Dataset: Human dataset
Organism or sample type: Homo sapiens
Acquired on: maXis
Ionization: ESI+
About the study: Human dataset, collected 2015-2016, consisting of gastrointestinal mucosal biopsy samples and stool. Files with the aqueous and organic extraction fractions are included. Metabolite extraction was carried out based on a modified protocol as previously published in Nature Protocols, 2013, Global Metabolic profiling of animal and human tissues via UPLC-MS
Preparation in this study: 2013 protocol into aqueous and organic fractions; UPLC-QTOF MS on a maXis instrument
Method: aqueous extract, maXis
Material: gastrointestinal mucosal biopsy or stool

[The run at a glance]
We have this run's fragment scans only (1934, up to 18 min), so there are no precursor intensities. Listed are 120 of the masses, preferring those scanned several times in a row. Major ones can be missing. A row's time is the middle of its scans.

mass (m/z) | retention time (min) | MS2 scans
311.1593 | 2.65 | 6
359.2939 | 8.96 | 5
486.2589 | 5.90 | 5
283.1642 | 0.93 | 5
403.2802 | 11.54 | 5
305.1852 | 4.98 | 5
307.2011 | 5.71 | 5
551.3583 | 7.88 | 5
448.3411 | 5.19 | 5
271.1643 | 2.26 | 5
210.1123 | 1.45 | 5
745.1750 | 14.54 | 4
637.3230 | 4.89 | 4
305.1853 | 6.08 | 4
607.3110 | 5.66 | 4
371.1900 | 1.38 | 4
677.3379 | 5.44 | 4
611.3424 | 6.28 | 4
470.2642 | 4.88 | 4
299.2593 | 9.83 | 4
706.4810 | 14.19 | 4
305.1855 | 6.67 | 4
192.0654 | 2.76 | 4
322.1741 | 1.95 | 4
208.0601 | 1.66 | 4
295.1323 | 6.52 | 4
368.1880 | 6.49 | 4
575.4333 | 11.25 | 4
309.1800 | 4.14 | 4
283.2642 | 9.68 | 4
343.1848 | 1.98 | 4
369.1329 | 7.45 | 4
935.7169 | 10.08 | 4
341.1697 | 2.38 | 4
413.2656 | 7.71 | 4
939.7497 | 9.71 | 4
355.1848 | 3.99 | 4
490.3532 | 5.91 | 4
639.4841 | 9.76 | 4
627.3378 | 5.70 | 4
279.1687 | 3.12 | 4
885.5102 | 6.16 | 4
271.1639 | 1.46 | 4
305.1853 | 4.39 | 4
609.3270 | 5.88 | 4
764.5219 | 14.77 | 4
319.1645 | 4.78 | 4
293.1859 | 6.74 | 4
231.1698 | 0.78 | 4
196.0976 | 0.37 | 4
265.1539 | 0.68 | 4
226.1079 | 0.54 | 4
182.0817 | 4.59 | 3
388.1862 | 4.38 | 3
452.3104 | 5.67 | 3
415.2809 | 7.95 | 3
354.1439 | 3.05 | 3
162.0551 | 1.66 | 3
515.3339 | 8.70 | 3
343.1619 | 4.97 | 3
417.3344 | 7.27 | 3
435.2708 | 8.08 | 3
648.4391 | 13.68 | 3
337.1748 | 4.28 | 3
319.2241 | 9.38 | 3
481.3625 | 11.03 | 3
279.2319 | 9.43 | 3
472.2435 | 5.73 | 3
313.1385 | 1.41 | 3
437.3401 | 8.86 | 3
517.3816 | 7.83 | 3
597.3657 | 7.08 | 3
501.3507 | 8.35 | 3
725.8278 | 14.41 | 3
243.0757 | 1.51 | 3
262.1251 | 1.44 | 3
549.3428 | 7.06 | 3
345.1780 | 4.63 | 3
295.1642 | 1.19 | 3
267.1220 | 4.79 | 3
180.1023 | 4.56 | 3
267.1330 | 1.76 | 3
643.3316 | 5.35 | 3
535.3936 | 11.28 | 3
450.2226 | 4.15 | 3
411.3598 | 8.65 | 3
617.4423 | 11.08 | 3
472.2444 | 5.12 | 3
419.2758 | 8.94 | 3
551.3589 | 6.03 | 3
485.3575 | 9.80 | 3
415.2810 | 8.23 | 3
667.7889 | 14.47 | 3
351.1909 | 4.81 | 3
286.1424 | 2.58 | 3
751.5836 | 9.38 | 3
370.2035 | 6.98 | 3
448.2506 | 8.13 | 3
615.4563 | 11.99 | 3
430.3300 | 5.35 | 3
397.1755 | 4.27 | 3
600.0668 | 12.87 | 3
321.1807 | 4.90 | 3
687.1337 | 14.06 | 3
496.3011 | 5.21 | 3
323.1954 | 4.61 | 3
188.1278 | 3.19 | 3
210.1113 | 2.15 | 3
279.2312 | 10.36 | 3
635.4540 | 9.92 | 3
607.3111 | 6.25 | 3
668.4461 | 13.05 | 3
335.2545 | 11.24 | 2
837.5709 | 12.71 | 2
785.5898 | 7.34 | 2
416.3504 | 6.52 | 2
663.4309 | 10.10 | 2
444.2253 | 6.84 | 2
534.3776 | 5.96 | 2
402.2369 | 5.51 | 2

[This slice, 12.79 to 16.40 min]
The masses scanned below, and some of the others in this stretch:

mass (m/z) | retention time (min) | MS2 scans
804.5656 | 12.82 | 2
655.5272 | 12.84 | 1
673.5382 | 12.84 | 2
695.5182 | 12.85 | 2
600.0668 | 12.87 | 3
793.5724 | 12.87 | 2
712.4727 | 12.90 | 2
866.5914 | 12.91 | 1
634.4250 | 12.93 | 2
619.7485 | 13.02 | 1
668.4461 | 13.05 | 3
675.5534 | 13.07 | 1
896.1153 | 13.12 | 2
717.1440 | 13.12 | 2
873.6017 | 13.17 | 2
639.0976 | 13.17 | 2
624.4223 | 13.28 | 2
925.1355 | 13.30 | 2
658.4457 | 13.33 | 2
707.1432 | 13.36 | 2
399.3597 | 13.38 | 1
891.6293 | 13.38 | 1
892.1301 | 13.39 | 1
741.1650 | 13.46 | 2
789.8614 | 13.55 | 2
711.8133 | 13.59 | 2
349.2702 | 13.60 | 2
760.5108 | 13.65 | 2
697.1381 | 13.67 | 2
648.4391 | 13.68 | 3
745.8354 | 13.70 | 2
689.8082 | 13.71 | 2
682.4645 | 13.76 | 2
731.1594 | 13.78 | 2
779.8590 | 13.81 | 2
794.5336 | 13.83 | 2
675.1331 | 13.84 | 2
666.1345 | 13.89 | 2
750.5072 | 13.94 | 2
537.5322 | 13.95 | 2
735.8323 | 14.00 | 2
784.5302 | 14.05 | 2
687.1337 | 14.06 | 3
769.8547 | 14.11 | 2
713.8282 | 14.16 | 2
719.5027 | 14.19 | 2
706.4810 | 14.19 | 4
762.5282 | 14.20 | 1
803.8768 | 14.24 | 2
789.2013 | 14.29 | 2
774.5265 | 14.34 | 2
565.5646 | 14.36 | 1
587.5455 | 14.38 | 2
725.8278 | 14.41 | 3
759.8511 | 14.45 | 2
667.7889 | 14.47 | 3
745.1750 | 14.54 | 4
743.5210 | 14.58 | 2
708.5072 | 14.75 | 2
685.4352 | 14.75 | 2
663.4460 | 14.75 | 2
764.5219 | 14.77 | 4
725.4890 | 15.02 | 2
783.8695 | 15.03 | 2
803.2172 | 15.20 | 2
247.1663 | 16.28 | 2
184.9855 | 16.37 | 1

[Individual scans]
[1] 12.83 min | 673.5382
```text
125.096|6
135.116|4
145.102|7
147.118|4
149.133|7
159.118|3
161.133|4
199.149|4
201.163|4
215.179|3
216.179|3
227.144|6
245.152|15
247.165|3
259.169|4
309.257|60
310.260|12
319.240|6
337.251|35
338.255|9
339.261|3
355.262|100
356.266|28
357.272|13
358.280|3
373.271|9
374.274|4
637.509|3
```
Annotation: Ion C42H73O6+, likely [M+H]+ of C42H72O6; structure open. Class: Steroids and steroid derivatives.
Ranked candidates for C42H72O6 [M+H]+:
- 0.09 CCCCCCC(O)CCCCCCCCCCC(=O)OC1CCC2(C)C(CCC3C2CC(=O)C2(C)C(C(C)CCC(=O)O)CCC32)C1 (in silico)
- 0.07 CCCCCCCCC=CCCCCCCCC(=O)OC1CCC2(C)C(C1)CC(O)C1C2CC(O)C2(C)C(C(C)CCC(=O)O)CCC12
- 0.84 something else
Annotated peaks:
- m/z 125.096 C8H13O+
- m/z 145.102 C11H13+
- m/z 147.118 C11H15+
- m/z 149.133 C11H17+
- m/z 227.144 C16H19O+
- m/z 245.152 C16H21O2+
- m/z 259.169 C17H23O2+
- m/z 309.257 C23H33+
- m/z 319.240 C24H31+
- m/z 337.251 C24H33O+
- m/z 355.262 C24H35O2+

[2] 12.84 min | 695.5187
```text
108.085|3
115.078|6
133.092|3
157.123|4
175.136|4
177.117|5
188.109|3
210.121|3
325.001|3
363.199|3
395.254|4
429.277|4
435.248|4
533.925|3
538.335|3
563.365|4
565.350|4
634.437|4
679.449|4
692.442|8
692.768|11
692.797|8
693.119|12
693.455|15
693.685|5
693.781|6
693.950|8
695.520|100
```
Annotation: Elutes with scan 1, and together they fit one molecule, C42H72O6, as [M+H]+ there and [M+Na]+ here. That would make the ion C42H72NaO6+.

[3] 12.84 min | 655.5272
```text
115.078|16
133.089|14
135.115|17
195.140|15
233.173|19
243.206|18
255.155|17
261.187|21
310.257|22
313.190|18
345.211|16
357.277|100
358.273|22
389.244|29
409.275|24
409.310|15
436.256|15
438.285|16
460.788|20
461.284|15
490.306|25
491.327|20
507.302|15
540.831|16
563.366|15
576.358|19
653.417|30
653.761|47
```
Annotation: Ion formula C42H71O5+; adduct and structure open. A better scan would help confirm this. Much of the strong signal is not assigned to this ion.

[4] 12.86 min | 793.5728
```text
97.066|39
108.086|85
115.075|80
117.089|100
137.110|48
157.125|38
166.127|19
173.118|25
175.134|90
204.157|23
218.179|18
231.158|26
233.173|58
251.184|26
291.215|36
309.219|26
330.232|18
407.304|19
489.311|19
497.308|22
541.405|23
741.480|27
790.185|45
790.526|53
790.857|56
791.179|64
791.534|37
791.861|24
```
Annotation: Best ion formula, uncertain: C46H82O8P+. This ion alone may not settle the call.

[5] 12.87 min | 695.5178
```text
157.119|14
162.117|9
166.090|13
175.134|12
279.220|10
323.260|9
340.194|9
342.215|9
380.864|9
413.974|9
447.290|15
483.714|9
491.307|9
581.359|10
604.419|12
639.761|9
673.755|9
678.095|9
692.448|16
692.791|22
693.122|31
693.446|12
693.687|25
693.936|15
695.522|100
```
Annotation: Elutes with scan 1, and the two masses fit one molecule, C42H72O6, as [M+H]+ there and [M+Na]+ here. That would make the ion C42H72NaO6+.

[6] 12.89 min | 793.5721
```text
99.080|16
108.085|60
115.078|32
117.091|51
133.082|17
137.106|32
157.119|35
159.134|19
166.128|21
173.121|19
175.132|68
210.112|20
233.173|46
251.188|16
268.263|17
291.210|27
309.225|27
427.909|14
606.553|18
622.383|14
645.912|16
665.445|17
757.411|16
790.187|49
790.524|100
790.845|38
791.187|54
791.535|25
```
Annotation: Best ion formula, uncertain: C46H82O8P+. This ion alone may not settle the call. Much of the strong signal is not assigned to this ion.

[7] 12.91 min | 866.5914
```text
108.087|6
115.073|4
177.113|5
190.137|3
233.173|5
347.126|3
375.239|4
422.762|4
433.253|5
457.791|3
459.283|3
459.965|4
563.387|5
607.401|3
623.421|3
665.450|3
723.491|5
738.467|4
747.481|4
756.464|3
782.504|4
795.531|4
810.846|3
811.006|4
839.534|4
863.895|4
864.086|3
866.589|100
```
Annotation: Best ion formula, uncertain: C46H86NNaO10P+. This ion alone may not settle the call.
Annotated peaks:
- m/z 375.239 C19H35O7+
- m/z 607.401 C31H60O9P+
- m/z 623.421 C30H65NaO9P+
- m/z 738.467 C38H70NNaO9P+ (loss of C8H16O)
- m/z 782.504 C41H76NaO10P+•
- m/z 866.589 precursor

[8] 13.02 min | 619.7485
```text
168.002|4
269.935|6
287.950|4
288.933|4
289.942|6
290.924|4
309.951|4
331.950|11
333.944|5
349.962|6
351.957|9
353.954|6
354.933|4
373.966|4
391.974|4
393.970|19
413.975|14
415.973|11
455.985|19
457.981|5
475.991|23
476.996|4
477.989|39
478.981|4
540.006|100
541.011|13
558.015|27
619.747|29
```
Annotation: Likely inorganic or metal-containing ion.

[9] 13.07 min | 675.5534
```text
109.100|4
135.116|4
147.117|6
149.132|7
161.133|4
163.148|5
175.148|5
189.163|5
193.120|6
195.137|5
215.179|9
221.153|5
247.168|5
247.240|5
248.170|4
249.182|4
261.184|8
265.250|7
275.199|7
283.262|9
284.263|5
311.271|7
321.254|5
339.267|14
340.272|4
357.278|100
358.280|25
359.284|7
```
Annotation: Ion formula C42H75O6+; adduct and structure open. Class: Steroids and steroid derivatives.
Annotated peaks:
- m/z 147.117 C11H15+
- m/z 149.132 C11H17+
- m/z 161.133 C12H17+
- m/z 163.148 C12H19+
- m/z 175.148 C13H19+
- m/z 189.163 C14H21+
- m/z 195.137 C12H19O2+
- m/z 215.179 C16H23+
- m/z 221.153 C14H21O2+
- m/z 247.168 C16H23O2+
- m/z 247.240 C18H31+
- m/z 261.184 C17H25O2+
- m/z 275.199 C18H27O2+
- m/z 283.262 C18H35O2+
- m/z 311.271 C23H35+
- m/z 339.267 C24H35O+
- m/z 357.278 C24H37O2+

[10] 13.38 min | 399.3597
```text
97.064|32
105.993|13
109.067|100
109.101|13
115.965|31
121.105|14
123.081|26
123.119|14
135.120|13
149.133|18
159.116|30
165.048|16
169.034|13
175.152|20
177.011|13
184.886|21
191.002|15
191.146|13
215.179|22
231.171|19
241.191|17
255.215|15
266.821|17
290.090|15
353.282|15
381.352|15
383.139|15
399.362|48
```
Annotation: Ion formula C28H47O+; adduct and structure open. A better scan would help confirm this. Much of the strong signal is not assigned to this ion.

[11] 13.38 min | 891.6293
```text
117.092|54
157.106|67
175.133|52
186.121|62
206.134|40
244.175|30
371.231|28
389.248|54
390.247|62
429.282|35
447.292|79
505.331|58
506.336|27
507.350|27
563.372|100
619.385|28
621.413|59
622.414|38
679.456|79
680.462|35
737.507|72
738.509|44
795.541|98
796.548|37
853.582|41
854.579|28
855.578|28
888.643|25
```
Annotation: Best ion formula, uncertain: C50H93KO8P+. This ion alone may not settle the call.

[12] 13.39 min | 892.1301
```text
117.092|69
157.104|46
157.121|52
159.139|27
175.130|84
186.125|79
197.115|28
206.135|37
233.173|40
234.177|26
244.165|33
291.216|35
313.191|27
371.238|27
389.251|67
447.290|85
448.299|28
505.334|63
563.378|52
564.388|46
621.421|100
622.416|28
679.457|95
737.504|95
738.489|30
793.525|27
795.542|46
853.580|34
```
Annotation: Fragments with one fitting formula: 159.139 C9H19O2+, 117.092 C6H13O2+. Formula: undetermined. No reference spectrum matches.

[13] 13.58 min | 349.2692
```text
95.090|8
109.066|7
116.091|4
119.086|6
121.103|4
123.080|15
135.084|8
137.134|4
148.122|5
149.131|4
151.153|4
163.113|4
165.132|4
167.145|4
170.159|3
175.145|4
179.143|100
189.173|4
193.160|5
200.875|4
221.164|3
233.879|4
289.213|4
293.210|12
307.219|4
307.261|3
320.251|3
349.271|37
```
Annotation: Fragments with one fitting formula: 119.086 C9H11+, 109.066 C7H9O+. Ranked ion formulas (unconfirmed): C17H37N2O5+ 0.09. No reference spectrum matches.

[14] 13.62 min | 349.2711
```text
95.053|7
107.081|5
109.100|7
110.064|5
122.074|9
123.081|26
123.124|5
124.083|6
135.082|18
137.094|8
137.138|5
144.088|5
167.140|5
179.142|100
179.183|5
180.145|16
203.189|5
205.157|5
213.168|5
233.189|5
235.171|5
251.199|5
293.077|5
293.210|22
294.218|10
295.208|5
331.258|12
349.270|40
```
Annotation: Best ion formula, uncertain: C22H37O3+.
Ranked candidates for C22H36O3 [M+H]+:
- 0.21 CCCC=Cc1oc(CCCCCCCCCCC(=O)O)c(C)c1C
- 0.13 12,15-Epoxy-13,14-dimethyleicosa-10,12,14-trienoic acid, CCCCCc1oc(C=CCCCCCCCCC(=O)O)c(C)c1C
- 0.66 something else
Annotated peaks:
- m/z 109.100 C8H13+
- m/z 123.081 C8H11O+
- m/z 135.082 C9H11O+
- m/z 179.142 C12H19O+ (loss of C10H18O2)
- m/z 233.189 C16H25O+ (loss of C6H12O2)
- m/z 251.199 C16H27O2+ (loss of C6H10O)
- m/z 293.210 C18H29O3+ (loss of C4H8)
- m/z 294.218 C18H30O3+•
- m/z 349.270 precursor

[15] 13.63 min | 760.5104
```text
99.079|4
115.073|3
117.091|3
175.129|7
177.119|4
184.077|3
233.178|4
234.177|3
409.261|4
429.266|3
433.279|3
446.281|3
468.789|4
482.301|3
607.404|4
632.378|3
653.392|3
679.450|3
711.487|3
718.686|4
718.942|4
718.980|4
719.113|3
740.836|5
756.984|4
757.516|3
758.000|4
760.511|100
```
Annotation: Best ion formula, uncertain: C40H75NO10P+.

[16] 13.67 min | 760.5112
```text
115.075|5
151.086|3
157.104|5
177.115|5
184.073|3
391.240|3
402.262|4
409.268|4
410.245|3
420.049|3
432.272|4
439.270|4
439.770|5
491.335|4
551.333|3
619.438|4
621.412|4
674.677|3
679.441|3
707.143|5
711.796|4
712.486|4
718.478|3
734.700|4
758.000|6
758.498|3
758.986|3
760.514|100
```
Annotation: Best ion formula, uncertain: C40H75NO10P+. A better scan would help confirm this.
Annotated peaks:
- m/z 115.075 C6H11O2+
- m/z 184.073 C5H15NO4P+
- m/z 432.272 C18H43NO8P+
- m/z 439.270 C24H39O7+
- m/z 491.335 C29H47O6+
- m/z 551.333 C27H52O9P+
- m/z 621.412 C32H62O9P+ (loss of C8H13NO)
- m/z 712.486 C39H71NO8P+ (loss of CH4O2)
- m/z 718.478 C38H71O10P+•
- m/z 760.514 precursor

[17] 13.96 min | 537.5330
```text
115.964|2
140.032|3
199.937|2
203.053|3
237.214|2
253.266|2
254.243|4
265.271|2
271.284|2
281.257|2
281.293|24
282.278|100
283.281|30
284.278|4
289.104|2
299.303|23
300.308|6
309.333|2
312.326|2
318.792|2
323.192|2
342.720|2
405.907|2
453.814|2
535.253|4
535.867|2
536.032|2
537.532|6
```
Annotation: Ion formula C34H69N2O2+; adduct and structure open. A better scan would help confirm this.
Ranked candidates for C34H68N2O2 [M+H]+:
- 0.06 N-(1-amino-3-hydroxyoctadec-4-en-2-yl)hexadecanamide, CCCCCCCCCCCCCC=CC(O)C(CN)NC(=O)CCCCCCCCCCCCCCC
- 0.05 N-[2-(hexadecanoylamino)ethyl]hexadecanamide, CCCCCCCCCCCCCCCC(=O)NCCNC(=O)CCCCCCCCCCCCCCC
- 0.89 something else
Annotated peaks:
- m/z 282.278 C18H36NO+
- m/z 537.532 precursor

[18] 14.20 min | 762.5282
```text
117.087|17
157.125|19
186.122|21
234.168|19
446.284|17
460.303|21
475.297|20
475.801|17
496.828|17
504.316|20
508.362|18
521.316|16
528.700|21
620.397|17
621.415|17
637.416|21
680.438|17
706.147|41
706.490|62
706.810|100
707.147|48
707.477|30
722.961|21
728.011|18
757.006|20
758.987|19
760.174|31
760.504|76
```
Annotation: Best ion formula, uncertain: C40H77NO10P+. A better scan would help confirm this. Much of the strong signal is not assigned to this ion.

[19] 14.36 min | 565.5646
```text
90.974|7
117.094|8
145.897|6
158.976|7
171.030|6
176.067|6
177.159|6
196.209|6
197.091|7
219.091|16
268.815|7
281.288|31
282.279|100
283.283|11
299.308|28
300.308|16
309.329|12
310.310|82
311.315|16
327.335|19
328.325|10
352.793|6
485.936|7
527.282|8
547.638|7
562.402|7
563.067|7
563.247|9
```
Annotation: Likely N-[2-(hexadecanoylamino)ethyl]octadecanamide, CCCCCCCCCCCCCCCCCC(=O)NCCNC(=O)CCCCCCCCCCCCCCC or a close isomer (C36H72N2O2, [M+H]+). Class: Fatty Acyls. A better scan would help confirm this.
Annotated peaks:
- m/z 177.159 C8H21N2O2+
- m/z 282.279 C18H36NO+
- m/z 309.329 C20H41N2+
- m/z 310.310 C20H40NO+
- m/z 327.335 C20H43N2O+

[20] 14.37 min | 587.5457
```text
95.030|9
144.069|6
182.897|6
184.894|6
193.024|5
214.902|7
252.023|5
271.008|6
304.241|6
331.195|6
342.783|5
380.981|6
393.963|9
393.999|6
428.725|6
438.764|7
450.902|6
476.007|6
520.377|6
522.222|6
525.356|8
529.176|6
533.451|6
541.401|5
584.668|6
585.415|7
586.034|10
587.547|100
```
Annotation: Comes out with scan 19, and the two masses fit one molecule, C36H72N2O2, as [M+H]+ there and [M+Na]+ here. The ion is then C36H72N2NaO2+.

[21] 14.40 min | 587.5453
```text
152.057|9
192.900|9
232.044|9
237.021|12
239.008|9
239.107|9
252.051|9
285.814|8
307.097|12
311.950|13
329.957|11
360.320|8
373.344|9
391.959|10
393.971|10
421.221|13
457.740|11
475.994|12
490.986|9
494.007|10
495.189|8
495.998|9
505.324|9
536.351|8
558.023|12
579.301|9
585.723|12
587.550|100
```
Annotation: Appears at about the same time as scan 19, and the two masses fit one molecule, C36H72N2O2, as [M+H]+ there and [M+Na]+ here. The ion is then C36H72N2NaO2+.

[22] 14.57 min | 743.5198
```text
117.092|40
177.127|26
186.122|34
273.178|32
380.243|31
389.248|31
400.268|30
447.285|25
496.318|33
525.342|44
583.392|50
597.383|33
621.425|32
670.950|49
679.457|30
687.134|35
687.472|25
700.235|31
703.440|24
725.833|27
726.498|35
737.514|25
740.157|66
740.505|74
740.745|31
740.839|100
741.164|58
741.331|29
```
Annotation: Neutral losses: NH3 to 726.498. Fragments with one fitting formula: 117.092 C6H13O2+. Formula: undetermined. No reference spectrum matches.

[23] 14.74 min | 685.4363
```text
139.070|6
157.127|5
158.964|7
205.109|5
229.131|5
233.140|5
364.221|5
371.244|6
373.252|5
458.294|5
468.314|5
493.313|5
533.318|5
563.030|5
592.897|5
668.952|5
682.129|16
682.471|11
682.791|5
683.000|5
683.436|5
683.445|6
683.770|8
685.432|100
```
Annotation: Ion formula C42H63NaO4P+; adduct and structure open. This ion alone may not settle the call.

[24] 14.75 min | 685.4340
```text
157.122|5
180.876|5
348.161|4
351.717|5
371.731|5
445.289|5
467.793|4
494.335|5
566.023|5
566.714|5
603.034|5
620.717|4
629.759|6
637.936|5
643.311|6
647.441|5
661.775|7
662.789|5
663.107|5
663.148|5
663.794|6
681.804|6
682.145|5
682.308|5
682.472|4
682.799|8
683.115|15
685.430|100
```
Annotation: Ion formula C42H63NaO4P+; adduct and structure open. This ion alone may not settle the call.

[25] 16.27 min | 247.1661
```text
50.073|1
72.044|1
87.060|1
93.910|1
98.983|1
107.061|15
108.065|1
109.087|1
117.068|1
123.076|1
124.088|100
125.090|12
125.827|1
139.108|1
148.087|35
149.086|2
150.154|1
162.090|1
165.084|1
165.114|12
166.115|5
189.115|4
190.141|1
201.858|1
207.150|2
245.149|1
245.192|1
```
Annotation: Best ion formula, uncertain: C12H19N6+.
Annotated peaks:
- m/z 107.061 C6H7N2+ (loss of C6H12N4)
- m/z 124.088 C6H10N3+ (loss of C6H9N3)
- m/z 148.087 C8H10N3+ (loss of C4H9N3)
- m/z 165.114 C8H13N4+ (loss of C4H6N2)

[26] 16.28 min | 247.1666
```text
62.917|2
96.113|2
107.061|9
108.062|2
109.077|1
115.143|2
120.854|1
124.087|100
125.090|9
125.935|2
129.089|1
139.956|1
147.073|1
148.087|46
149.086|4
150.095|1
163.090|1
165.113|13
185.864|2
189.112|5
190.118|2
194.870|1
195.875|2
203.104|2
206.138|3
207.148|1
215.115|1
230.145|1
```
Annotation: Best ion formula, uncertain: C12H19N6+.
Annotated peaks:
- m/z 107.061 C6H7N2+ (loss of C6H12N4)
- m/z 124.087 C6H10N3+ (loss of C6H9N3)
- m/z 148.087 C8H10N3+ (loss of C4H9N3)
- m/z 165.113 C8H13N4+ (loss of C4H6N2)
- m/z 189.112 C10H13N4+ (loss of C2H6N2)

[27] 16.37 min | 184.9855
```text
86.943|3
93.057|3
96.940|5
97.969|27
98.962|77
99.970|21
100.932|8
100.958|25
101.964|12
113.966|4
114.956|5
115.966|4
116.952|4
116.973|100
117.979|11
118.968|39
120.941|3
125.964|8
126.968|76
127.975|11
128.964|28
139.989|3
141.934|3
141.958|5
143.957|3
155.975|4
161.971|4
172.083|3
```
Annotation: Likely inorganic or metal-containing ion.

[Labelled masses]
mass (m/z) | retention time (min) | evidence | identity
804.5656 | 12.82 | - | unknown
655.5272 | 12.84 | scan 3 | probably C42H71O5+ (the spectrum may be mixed)
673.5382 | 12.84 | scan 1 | probably C42H72O6 [M+H]+
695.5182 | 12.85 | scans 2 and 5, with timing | probably [M+Na]+ of the molecule that gives 673.5382 (C42H72O6)
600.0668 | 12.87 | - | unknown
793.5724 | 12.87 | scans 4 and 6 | tentatively C46H82O8P+
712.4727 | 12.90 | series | likely an ethoxylated polymer, one of a series 44.026 Da apart in neutral mass
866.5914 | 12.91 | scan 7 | tentatively C46H86NNaO10P+, in a PEG-type series, so probably a contaminant
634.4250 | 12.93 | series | likely an ethoxylated polymer, one of a series 44.026 Da apart in neutral mass
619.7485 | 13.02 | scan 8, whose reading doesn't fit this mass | likely an ethoxylated polymer, one of a series 44.026 Da apart in neutral mass
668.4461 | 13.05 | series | likely an ethoxylated polymer, one of a series 44.026 Da apart in neutral mass
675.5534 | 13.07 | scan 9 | C42H75O6+
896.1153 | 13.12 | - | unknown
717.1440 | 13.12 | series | likely an ethoxylated polymer, one of a series 44.026 Da apart in neutral mass
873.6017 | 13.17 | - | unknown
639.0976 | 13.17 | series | likely an ethoxylated polymer, one of a series 44.026 Da apart in neutral mass
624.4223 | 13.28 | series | likely an ethoxylated polymer, one of a series 44.026 Da apart in neutral mass
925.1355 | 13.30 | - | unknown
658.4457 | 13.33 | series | likely an ethoxylated polymer, one of a series 44.026 Da apart in neutral mass
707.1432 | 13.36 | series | likely an ethoxylated polymer, one of a series 44.026 Da apart in neutral mass
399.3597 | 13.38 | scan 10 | probably C28H47O+ (the spectrum may be mixed)
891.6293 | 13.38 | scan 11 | tentatively C50H93KO8P+
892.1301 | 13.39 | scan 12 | unknown
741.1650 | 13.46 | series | likely an ethoxylated polymer, one of a series 44.026 Da apart in neutral mass
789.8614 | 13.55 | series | likely an ethoxylated polymer, one of a series 44.026 Da apart in neutral mass
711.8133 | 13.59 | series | likely an ethoxylated polymer, one of a series 44.026 Da apart in neutral mass
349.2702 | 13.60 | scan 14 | tentatively C22H37O3+
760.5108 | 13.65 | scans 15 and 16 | tentatively C40H75NO10P+, in a PEG-type series, so probably a contaminant
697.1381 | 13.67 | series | likely an ethoxylated polymer, one of a series 44.026 Da apart in neutral mass
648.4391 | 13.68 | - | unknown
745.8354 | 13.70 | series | likely an ethoxylated polymer, one of a series 44.026 Da apart in neutral mass
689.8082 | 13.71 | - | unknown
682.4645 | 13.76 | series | likely an ethoxylated polymer, one of a series 44.026 Da apart in neutral mass
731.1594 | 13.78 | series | likely an ethoxylated polymer, one of a series 44.026 Da apart in neutral mass
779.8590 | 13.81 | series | likely an ethoxylated polymer, one of a series 44.026 Da apart in neutral mass
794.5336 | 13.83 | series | likely an ethoxylated polymer, one of a series 44.026 Da apart in neutral mass
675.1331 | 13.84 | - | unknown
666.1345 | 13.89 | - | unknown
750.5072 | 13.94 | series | likely an ethoxylated polymer, one of a series 44.026 Da apart in neutral mass
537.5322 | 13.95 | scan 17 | probably C34H69N2O2+
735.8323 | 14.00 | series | likely an ethoxylated polymer, one of a series 44.026 Da apart in neutral mass
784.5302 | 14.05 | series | likely an ethoxylated polymer, one of a series 44.026 Da apart in neutral mass
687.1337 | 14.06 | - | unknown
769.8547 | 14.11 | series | likely an ethoxylated polymer, one of a series 44.026 Da apart in neutral mass
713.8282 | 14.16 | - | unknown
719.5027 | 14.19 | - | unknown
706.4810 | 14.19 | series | likely an ethoxylated polymer, one of a series 44.026 Da apart in neutral mass
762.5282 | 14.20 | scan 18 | tentatively C40H77NO10P+ (the spectrum may be mixed)
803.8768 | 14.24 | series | likely an ethoxylated polymer, one of a series 44.026 Da apart in neutral mass
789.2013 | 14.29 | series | likely an ethoxylated polymer, one of a series 44.026 Da apart in neutral mass
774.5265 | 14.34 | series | likely an ethoxylated polymer, one of a series 44.026 Da apart in neutral mass
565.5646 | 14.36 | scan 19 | likely N-[2-(hexadecanoylamino)ethyl]octadecanamide or an isomer, C36H72N2O2 [M+H]+, usually a lab contaminant
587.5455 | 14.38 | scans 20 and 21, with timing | probably [M+Na]+ of the molecule that gives 565.5646 (likely N-[2-(hexadecanoylamino)ethyl]octadecanamide or an isomer), usually a lab contaminant
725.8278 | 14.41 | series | likely an ethoxylated polymer, one of a series 44.026 Da apart in neutral mass
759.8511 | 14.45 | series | likely an ethoxylated polymer, one of a series 44.026 Da apart in neutral mass
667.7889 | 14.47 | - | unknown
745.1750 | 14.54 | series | likely an ethoxylated polymer, one of a series 44.026 Da apart in neutral mass
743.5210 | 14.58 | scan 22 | unknown
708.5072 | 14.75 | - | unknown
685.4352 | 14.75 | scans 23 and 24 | probably C42H63NaO4P+
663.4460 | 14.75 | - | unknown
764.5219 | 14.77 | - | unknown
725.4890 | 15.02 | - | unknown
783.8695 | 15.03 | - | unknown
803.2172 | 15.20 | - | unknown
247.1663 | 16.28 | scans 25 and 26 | tentatively C12H19N6+
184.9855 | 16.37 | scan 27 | probably an inorganic or metal-containing ion

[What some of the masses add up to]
- At 12.84 min, 2 masses probably come from one molecule, C42H72O6: 673.5382 [M+H]+ and 695.5182 [M+Na]+.
- At 14.36 min, 2 masses probably come from one molecule, likely N-[2-(hexadecanoylamino)ethyl]octadecanamide or an isomer (C36H72N2O2), usually a lab contaminant: 565.5646 [M+H]+ and 587.5455 [M+Na]+.